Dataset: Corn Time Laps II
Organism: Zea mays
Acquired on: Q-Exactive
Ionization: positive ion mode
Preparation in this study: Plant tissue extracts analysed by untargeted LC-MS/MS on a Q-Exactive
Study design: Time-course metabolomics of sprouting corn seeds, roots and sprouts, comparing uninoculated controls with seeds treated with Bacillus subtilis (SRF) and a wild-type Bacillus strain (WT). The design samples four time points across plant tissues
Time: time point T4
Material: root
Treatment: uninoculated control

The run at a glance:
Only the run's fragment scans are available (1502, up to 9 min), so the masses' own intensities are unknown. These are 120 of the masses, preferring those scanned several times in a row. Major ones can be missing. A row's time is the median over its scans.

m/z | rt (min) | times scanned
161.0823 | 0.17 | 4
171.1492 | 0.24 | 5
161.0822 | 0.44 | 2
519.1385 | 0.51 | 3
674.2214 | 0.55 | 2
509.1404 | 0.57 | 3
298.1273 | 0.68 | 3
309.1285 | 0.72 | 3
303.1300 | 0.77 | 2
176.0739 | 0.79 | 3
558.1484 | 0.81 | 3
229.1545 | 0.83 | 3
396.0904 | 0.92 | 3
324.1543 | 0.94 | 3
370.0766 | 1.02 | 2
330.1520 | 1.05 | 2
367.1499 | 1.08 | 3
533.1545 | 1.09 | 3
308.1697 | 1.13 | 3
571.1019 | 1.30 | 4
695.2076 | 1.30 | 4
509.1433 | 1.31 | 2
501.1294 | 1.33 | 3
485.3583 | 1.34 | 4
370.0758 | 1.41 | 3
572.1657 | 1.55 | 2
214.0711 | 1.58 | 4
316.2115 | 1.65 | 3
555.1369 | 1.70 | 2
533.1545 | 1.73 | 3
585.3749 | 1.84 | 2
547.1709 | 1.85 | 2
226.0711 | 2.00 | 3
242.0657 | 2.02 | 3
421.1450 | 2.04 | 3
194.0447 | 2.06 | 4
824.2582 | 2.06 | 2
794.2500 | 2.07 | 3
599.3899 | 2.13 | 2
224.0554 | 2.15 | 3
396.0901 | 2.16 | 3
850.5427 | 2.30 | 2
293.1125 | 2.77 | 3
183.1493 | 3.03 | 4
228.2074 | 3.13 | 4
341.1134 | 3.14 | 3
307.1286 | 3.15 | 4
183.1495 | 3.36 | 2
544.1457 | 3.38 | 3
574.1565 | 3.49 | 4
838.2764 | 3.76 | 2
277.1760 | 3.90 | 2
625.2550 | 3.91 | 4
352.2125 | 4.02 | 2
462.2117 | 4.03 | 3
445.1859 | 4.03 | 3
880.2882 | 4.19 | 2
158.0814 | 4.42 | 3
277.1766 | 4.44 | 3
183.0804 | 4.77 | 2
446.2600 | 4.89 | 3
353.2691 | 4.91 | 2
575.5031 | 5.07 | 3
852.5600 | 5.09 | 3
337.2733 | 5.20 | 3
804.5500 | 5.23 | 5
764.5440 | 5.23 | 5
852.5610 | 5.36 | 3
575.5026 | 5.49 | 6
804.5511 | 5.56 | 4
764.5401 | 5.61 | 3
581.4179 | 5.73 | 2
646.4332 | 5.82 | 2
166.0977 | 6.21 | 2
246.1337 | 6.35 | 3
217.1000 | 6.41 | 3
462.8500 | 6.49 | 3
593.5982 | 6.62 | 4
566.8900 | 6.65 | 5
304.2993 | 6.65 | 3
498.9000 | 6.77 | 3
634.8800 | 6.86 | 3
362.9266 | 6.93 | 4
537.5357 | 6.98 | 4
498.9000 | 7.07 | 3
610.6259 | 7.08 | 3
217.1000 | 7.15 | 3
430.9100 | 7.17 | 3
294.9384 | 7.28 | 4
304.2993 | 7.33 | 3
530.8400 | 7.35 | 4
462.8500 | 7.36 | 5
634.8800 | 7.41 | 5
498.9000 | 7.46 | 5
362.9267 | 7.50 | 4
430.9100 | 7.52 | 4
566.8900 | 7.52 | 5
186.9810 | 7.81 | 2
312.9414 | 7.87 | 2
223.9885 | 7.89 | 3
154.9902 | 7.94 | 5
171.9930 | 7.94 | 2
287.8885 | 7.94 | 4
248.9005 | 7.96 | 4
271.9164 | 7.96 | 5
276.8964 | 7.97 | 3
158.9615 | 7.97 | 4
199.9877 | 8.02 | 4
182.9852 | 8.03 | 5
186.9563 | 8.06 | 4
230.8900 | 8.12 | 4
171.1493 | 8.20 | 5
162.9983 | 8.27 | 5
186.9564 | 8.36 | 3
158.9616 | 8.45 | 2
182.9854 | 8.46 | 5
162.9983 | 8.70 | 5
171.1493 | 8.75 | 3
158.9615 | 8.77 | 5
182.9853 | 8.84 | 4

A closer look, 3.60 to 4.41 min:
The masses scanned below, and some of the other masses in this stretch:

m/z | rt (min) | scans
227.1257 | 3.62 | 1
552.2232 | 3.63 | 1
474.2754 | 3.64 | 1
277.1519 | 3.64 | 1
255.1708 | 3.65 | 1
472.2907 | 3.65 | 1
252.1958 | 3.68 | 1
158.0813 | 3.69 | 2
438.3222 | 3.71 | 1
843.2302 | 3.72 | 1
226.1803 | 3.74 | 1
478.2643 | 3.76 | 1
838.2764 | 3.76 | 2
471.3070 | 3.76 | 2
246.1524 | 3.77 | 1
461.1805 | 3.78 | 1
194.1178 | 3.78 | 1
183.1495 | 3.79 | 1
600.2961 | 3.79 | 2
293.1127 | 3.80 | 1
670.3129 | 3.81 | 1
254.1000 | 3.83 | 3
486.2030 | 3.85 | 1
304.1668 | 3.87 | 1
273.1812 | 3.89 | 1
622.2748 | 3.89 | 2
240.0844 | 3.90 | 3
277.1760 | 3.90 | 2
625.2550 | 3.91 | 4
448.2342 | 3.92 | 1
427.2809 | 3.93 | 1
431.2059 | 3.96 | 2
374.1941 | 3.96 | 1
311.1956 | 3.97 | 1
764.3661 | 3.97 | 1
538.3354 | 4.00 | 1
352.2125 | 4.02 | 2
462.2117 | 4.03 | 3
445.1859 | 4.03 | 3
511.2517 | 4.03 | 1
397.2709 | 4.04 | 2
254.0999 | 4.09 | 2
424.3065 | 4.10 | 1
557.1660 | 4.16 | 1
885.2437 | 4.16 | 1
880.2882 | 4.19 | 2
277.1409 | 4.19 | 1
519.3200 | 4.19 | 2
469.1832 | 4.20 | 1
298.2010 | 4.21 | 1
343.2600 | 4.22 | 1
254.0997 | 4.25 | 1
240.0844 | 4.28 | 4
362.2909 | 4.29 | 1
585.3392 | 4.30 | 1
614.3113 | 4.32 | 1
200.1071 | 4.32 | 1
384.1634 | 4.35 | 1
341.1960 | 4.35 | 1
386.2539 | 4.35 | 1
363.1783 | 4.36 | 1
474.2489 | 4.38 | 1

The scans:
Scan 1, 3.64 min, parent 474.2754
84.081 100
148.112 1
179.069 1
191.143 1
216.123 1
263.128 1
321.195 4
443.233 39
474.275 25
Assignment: Tentative composition C29H36N3O3+.

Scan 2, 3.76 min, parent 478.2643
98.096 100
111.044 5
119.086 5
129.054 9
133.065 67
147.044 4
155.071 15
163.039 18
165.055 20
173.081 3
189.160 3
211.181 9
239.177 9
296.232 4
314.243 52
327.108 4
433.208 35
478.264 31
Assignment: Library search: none. No confident formula. Losses from the precursor: C2H7N to 433.208. Small ions: 155.071 C8H11O3+, 119.086 C9H11+, 98.096 C6H12N+.

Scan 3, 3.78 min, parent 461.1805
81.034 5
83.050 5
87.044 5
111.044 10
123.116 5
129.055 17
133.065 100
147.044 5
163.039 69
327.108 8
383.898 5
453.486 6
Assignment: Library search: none. Tentative formulas, best first: C24H29O9+, score 0.79. Small ions: 129.055 C6H9O3+, 87.044 C4H7O2+, 81.034 C5H5O+.

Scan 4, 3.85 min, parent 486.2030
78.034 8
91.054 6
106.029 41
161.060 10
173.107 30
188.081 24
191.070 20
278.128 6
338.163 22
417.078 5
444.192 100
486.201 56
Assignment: C28H28N3O5+; most likely C28H27N3O5 as [M+H]+. No structure assigned.

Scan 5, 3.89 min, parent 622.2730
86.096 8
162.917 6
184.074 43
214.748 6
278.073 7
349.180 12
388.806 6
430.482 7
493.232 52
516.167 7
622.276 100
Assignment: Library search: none. No confident formula. Losses from the precursor: C5H7NO3 to 493.232. Small ions: 86.096 C5H12N+.

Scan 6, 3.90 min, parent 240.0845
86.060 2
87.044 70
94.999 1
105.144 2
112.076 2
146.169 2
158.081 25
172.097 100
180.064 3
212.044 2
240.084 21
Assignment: C9H15NNaO5+; most likely C9H15NO5 as [M+Na]+. No structure assigned. This ion alone may not settle the call.

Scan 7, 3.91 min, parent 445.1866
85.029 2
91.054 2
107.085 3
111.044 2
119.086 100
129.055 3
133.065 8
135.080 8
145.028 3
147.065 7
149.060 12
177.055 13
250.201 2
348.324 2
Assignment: Tentative composition C24H29O8+. A better scan would help confirm this.

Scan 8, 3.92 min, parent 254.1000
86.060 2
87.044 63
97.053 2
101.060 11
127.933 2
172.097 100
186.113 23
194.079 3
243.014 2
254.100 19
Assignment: [M+Na]+ of C10H17NO5; best candidate, uncertain: 2-[acetyl(2-acetyloxyethyl)amino]ethyl acetate, CC(=O)OCCN(CCOC(C)=O)C(C)=O.
Structure candidates for C10H17NO5 [M+Na]+, most likely first: 2-[acetyl(2-acetyloxyethyl)amino]ethyl acetate, CC(=O)OCCN(CCOC(C)=O)C(C)=O (0.65) | not listed (0.35)

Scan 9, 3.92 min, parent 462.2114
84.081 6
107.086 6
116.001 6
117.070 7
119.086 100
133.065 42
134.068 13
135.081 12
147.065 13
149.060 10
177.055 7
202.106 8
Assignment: C24H32NO8+; most likely C24H28O8 as [M+NH4]+. No structure assigned. A better scan would help confirm this.

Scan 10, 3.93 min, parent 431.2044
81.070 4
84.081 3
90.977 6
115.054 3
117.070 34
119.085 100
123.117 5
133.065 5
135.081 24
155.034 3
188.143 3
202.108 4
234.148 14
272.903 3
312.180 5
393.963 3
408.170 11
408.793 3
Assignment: Tentative composition C24H31O7+.

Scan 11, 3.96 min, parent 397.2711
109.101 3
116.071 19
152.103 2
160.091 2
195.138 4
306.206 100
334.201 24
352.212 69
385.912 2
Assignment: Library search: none. Tentative formulas, best first: C21H37N2O5+, score 0.21. Losses from the precursor: C2H7N to 352.212. Small ions: 116.071 C5H10NO2+.

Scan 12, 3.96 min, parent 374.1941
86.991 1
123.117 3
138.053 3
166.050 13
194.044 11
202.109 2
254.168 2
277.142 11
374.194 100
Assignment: C19H29NNaO5+; most likely C19H29NO5 as [M+Na]+. No structure assigned. Class: Carboxylic acids and derivatives.

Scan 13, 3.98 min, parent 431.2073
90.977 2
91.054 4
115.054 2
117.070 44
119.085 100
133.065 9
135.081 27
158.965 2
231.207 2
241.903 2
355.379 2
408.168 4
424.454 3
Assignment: Tentative composition C24H31O7+.

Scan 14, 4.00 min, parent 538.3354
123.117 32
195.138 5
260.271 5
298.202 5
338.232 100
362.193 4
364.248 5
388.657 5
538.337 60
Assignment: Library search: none. Tentative formulas, best first: C29H48NO8+, score 0.25. Small ions: 123.117 C9H15+.

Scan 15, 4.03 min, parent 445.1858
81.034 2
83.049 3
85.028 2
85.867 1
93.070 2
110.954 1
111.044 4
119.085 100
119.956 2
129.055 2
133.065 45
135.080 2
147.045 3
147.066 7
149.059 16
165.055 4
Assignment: Elutes with scan 9, and together they fit one molecule, C24H28O8, as [M+NH4]+ there and [M+H]+ here. That would make the ion C24H29O8+.

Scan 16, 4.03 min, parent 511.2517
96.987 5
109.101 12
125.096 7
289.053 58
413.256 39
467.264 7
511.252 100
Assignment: C24H40NaO10+; most likely C24H40O10 as [M+Na]+. No structure assigned.

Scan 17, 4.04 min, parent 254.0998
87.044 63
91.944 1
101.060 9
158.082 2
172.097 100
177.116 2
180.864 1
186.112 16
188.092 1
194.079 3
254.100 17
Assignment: [M+Na]+ of C10H17NO5; best candidate, uncertain: 2-[acetyl(2-acetyloxyethyl)amino]ethyl acetate, CC(=O)OCCN(CCOC(C)=O)C(C)=O.
Structure candidates for C10H17NO5 [M+Na]+, most likely first: 2-[acetyl(2-acetyloxyethyl)amino]ethyl acetate, CC(=O)OCCN(CCOC(C)=O)C(C)=O (0.65) | not listed (0.35)

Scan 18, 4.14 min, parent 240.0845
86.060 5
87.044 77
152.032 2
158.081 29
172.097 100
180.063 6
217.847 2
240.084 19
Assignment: C9H15NNaO5+; most likely C9H15NO5 as [M+Na]+. No structure assigned. Class: Carboxylic acids and derivatives. This ion alone may not settle the call.

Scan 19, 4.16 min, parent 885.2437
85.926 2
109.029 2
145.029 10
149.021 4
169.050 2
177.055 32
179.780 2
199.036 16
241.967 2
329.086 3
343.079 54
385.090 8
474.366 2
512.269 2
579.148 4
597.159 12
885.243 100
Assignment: [M+Na]+ of C40H46O21: COc1cc(C=CC(=O)OCC2OC(COC(C)=O)(OC3OC(COC(C)=O)C(OC(C)=O)C(O)C3OC(C)=O)C(OC(=O)C=Cc3ccc(O)c(OC)c3)C2O)ccc1O, or an isomer much like it.
Structure candidates for C40H46O21 [M+Na]+, most likely first: COc1cc(C=CC(=O)OCC2OC(COC(C)=O)(OC3OC(COC(C)=O)C(OC(C)=O)C(O)C3OC(C)=O)C(OC(=O)C=Cc3ccc(O)c(OC)c3)C2O)ccc1O (0.17) | COc1cc(C=CC(=O)OCC2OC(COC(C)=O)(OC3OC(COC(C)=O)C(O)C(OC(C)=O)C3OC(C)=O)C(OC(=O)C=Cc3ccc(O)c(OC)c3)C2O)ccc1O (0.10) | COc1cc(C=CC(=O)OCC2OC(COC(C)=O)(OC3OC(COC(C)=O)C(OC(C)=O)C(OC(C)=O)C3O)C(OC(=O)C=Cc3ccc(O)c(OC)c3)C2O)ccc1O (0.06) | COc1cc(C=CC(=O)OCC2OC(CO)(OC3OC(COC(C)=O)C(OC(C)=O)C(O)C3OC(C)=O)C(OC(=O)C=Cc3ccc(OC(C)=O)c(OC)c3)C2O)ccc1O (in silico) (0.04) | not listed (0.63)

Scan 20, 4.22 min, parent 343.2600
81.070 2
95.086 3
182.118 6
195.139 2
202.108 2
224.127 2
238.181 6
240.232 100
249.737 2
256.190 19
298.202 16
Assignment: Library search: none. Tentative formulas, best first: C18H35N2O4+, score 0.68. If right, neutral C18H34N2O4, [M+H]+. Losses from the precursor: C2H7N to 298.202.

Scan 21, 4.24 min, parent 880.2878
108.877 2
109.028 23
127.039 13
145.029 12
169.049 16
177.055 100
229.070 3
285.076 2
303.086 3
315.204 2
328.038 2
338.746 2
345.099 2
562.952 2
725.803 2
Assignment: Comes out with scan 19, and the two masses fit one molecule, C40H46O21, as [M+Na]+ there and [M+NH4]+ here. Without that clue: Tentatively COc1cc(C=CC(=O)OCC2OC(COC(C)=O)(OC3OC(COC(C)=O)C(O)C(OC(C)=O)C3OC(C)=O)C(OC(=O)C=Cc3ccc(O)c(OC)c3)C2O)ccc1O or a related isomer (C40H46O21, [M+NH4]+).

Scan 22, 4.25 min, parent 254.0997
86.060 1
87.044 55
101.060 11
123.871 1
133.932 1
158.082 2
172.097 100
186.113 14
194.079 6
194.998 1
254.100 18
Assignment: [M+Na]+ of C10H17NO5; best candidate, uncertain: 2-[acetyl(2-acetyloxyethyl)amino]ethyl acetate, CC(=O)OCCN(CCOC(C)=O)C(C)=O.
Structure candidates for C10H17NO5 [M+Na]+, most likely first: 2-[acetyl(2-acetyloxyethyl)amino]ethyl acetate, CC(=O)OCCN(CCOC(C)=O)C(C)=O (0.65) | not listed (0.35)

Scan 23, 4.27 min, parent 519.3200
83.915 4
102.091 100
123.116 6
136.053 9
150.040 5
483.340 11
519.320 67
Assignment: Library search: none. Tentative formulas, best first: C25H48N2O7P+, score 0.21. Small ions: 123.116 C9H15+.

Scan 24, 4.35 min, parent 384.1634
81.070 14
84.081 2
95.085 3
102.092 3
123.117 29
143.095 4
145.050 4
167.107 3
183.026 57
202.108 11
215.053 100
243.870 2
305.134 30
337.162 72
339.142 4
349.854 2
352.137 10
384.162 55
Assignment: C16H27NNaO8+; most likely C16H27NO8 as [M+Na]+. No structure assigned.

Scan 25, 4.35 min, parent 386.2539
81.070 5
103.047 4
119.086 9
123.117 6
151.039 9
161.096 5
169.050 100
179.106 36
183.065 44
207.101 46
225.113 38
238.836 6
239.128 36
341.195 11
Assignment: C20H36NO6+; most likely C20H32O6 as [M+NH4]+. No structure assigned.

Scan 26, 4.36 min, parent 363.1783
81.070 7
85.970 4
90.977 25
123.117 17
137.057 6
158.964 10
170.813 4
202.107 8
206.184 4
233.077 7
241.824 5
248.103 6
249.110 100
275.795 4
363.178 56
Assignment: Tentative composition C18H28NaO6+.

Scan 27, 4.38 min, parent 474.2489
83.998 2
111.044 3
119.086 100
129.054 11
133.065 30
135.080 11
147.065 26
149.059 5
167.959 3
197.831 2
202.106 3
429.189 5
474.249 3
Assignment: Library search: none. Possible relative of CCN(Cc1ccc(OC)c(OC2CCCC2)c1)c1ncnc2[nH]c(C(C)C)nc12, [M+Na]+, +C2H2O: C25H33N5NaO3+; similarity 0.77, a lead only. Tentative formulas, best first: C26H36NO7+, score 0.77. Small ions: 119.086 C9H11+.

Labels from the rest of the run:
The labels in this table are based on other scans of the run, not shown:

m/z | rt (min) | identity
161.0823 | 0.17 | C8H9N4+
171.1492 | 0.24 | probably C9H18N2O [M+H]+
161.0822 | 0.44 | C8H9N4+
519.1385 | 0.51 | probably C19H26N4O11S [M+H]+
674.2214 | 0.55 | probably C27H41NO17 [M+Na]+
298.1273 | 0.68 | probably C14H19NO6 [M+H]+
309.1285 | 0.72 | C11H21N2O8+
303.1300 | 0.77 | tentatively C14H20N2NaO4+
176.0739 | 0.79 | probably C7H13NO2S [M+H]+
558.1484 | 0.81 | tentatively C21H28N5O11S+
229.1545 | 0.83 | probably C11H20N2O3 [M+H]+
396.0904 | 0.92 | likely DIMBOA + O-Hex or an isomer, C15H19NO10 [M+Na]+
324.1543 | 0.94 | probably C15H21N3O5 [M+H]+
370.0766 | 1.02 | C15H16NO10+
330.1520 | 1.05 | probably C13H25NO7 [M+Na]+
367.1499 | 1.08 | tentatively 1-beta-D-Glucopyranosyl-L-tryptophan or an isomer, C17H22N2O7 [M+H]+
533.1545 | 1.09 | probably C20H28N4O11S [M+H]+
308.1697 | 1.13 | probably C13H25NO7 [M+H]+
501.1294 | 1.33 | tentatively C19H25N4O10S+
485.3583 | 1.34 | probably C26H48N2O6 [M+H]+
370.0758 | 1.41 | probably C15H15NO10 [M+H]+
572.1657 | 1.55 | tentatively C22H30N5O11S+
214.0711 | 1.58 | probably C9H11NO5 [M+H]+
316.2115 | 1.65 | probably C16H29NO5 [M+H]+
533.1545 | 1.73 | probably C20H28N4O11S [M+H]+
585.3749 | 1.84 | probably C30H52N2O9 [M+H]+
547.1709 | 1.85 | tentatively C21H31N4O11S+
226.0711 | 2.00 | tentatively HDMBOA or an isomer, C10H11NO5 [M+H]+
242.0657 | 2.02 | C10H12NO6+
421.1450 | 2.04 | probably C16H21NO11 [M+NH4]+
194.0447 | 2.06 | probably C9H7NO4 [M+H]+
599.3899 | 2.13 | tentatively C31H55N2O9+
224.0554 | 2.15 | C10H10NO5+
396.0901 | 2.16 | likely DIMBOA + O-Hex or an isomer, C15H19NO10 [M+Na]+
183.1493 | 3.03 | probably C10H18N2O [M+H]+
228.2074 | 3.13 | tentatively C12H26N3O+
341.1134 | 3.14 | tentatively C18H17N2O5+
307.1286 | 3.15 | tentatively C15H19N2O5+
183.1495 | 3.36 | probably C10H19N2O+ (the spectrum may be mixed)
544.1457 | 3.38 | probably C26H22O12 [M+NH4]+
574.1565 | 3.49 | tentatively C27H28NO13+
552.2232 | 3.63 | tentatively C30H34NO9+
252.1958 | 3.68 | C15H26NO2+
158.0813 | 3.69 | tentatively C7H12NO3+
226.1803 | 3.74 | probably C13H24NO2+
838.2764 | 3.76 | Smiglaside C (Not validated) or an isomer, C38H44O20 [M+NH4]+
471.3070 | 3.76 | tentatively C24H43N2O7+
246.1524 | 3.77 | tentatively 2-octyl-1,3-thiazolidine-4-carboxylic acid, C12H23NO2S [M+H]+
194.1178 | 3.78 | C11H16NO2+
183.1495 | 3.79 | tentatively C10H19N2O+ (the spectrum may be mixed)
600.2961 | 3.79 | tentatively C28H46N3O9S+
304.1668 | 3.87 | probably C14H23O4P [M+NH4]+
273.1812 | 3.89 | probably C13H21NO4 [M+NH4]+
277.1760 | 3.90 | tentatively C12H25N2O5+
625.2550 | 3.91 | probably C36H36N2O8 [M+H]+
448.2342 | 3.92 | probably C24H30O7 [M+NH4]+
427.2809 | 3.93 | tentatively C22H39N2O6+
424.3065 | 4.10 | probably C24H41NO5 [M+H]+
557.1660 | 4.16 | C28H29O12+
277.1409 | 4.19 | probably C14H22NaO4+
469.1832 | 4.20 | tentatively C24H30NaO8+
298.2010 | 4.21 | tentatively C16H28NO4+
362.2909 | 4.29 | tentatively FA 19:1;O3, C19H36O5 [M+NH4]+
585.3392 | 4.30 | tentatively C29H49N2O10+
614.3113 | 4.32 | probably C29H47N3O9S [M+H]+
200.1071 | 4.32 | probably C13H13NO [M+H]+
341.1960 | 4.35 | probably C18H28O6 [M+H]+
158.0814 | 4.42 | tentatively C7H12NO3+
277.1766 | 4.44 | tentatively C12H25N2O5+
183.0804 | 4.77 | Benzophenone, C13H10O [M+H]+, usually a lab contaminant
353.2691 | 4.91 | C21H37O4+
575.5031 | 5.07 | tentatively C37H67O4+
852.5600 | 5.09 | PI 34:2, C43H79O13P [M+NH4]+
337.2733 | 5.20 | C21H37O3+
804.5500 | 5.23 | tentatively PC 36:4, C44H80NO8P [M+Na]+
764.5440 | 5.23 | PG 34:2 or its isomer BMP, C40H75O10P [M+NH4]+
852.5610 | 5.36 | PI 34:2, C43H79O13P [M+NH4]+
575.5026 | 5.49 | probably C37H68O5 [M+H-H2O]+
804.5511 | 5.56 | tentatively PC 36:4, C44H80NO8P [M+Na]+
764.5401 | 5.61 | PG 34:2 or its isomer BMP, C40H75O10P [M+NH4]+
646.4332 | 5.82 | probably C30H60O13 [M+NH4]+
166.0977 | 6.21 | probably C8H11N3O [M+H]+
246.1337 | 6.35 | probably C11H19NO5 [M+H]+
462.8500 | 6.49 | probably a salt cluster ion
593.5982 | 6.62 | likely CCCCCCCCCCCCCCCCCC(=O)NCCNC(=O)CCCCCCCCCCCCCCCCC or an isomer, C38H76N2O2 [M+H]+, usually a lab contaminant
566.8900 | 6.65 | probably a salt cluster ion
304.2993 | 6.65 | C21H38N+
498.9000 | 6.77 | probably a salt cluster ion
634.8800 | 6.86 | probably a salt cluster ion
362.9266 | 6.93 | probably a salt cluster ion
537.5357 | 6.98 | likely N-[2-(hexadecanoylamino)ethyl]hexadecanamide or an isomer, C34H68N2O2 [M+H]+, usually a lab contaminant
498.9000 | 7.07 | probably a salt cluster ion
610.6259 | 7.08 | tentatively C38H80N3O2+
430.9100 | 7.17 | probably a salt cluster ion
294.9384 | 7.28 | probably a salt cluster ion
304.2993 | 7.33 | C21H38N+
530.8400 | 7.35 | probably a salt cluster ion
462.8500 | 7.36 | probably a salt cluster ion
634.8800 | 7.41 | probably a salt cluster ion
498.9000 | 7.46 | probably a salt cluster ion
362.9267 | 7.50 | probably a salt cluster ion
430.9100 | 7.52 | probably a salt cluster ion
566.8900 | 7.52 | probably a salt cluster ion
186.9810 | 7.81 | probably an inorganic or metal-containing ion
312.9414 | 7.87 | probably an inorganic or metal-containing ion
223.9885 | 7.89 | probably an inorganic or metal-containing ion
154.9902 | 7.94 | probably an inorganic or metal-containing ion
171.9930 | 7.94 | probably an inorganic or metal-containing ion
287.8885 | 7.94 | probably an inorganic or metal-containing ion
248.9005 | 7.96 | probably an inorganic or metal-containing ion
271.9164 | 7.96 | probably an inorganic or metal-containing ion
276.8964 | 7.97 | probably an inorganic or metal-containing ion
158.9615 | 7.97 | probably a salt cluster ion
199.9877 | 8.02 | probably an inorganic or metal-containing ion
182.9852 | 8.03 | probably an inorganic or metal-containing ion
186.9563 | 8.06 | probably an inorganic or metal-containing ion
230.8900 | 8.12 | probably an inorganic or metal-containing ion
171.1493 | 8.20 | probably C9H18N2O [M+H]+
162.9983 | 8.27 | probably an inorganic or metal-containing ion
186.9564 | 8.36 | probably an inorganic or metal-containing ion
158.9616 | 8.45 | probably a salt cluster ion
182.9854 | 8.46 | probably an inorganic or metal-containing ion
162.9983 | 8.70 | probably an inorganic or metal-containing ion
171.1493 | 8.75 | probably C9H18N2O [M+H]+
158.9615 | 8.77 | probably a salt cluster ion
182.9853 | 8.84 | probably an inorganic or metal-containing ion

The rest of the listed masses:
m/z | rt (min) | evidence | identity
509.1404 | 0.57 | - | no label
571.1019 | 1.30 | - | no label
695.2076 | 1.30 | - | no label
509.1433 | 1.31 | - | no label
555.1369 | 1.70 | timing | probably [M+Na]+ of the molecule that gives 533.1545 (C20H28N4O11S)
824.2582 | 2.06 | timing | probably [2M+NH4]+ of the molecule that gives 421.1450 (C16H21NO11)
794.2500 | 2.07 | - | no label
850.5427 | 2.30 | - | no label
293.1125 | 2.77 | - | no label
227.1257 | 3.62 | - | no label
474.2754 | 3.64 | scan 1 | tentatively C29H36N3O3+
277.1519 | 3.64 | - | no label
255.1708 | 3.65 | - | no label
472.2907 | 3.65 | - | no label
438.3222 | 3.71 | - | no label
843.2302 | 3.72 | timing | probably [M+Na]+ of the molecule that gives 838.2764 (Smiglaside C (Not validated) or an isomer)
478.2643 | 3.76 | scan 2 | no label
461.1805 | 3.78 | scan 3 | no label
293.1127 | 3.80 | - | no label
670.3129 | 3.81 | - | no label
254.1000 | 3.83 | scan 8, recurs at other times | tentatively 2-[acetyl(2-acetyloxyethyl)amino]ethyl acetate, C10H17NO5 [M+Na]+, usually a lab contaminant (perhaps background, or a peak's tail)
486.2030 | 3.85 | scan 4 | probably C28H27N3O5 [M+H]+
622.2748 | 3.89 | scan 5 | no label
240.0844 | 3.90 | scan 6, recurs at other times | probably C9H15NO5 [M+Na]+ (perhaps background, or a peak's tail)
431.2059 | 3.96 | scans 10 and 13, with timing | probably [M+H]+ of the molecule that gives 448.2342 (C24H30O7)
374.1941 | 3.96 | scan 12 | probably C19H29NO5 [M+Na]+
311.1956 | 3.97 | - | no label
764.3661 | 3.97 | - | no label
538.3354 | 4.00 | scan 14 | no label
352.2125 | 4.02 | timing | probably [M+H]+ of the molecule that gives 374.1941 (C19H29NO5)
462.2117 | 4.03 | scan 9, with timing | probably [M+NH4]+ of the molecule that gives 445.1859 (C24H28O8)
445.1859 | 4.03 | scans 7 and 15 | probably C24H28O8 [M+H]+
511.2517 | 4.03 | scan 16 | probably C24H40O10 [M+Na]+
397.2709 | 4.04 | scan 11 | no label
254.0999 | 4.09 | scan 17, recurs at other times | tentatively 2-[acetyl(2-acetyloxyethyl)amino]ethyl acetate, C10H17NO5 [M+Na]+, usually a lab contaminant (perhaps background, or a peak's tail)
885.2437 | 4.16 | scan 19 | COc1cc(C=CC(=O)OCC2OC(COC(C)=O)(OC3OC(COC(C)=O)C(OC(C)=O)C(O)C3OC(C)=O)C(OC(=O)C=Cc3ccc(O)c(OC)c3)C2O)ccc1O or an isomer, C40H46O21 [M+Na]+
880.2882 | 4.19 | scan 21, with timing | tentatively COc1cc(C=CC(=O)OCC2OC(COC(C)=O)(OC3OC(COC(C)=O)C(O)C(OC(C)=O)C3OC(C)=O)C(OC(=O)C=Cc3ccc(O)c(OC)c3)C2O)ccc1O or an isomer, C40H46O21 [M+NH4]+, though it may just be [M+NH4]+ of the molecule that gives 885.2437 (C40H46O21)
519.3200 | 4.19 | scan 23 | no label
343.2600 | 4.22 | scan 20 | no label
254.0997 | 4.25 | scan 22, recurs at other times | tentatively 2-[acetyl(2-acetyloxyethyl)amino]ethyl acetate, C10H17NO5 [M+Na]+, usually a lab contaminant (perhaps background, or a peak's tail)
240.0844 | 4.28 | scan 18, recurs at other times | probably C9H15NO5 [M+Na]+ (perhaps background, or a peak's tail)
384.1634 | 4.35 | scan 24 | probably C16H27NO8 [M+Na]+
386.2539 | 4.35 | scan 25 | probably C20H32O6 [M+NH4]+
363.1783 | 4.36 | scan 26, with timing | probably [M+Na]+ of the molecule that gives 341.1960 (C18H28O6)
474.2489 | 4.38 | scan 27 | no label
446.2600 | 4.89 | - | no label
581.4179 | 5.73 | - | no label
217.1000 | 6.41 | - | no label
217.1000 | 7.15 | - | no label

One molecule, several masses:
- At 1.73 min, 2 masses probably come from one molecule, C20H28N4O11S: 533.1545 [M+H]+ and 555.1369 [M+Na]+.
- At 2.04 min, 2 masses probably come from one molecule, C16H21NO11: 421.1450 [M+NH4]+ and 824.2582 [2M+NH4]+.
- At 3.76 min, 2 masses probably come from one molecule, Smiglaside C (Not validated) or an isomer (C38H44O20): 838.2764 [M+NH4]+ and 843.2302 [M+Na]+.
- At 3.92 min, 2 masses probably come from one molecule, C24H30O7: 448.2342 [M+NH4]+ and 431.2059 [M+H]+.
- At 3.96 min, 2 masses probably come from one molecule, C19H29NO5: 374.1941 [M+Na]+ and 352.2125 [M+H]+.
- At 4.03 min, 2 masses probably come from one molecule, C24H28O8: 445.1859 [M+H]+ and 462.2117 [M+NH4]+.
- At 4.35 min, 2 masses probably come from one molecule, C18H28O6: 341.1960 [M+H]+ and 363.1783 [M+Na]+.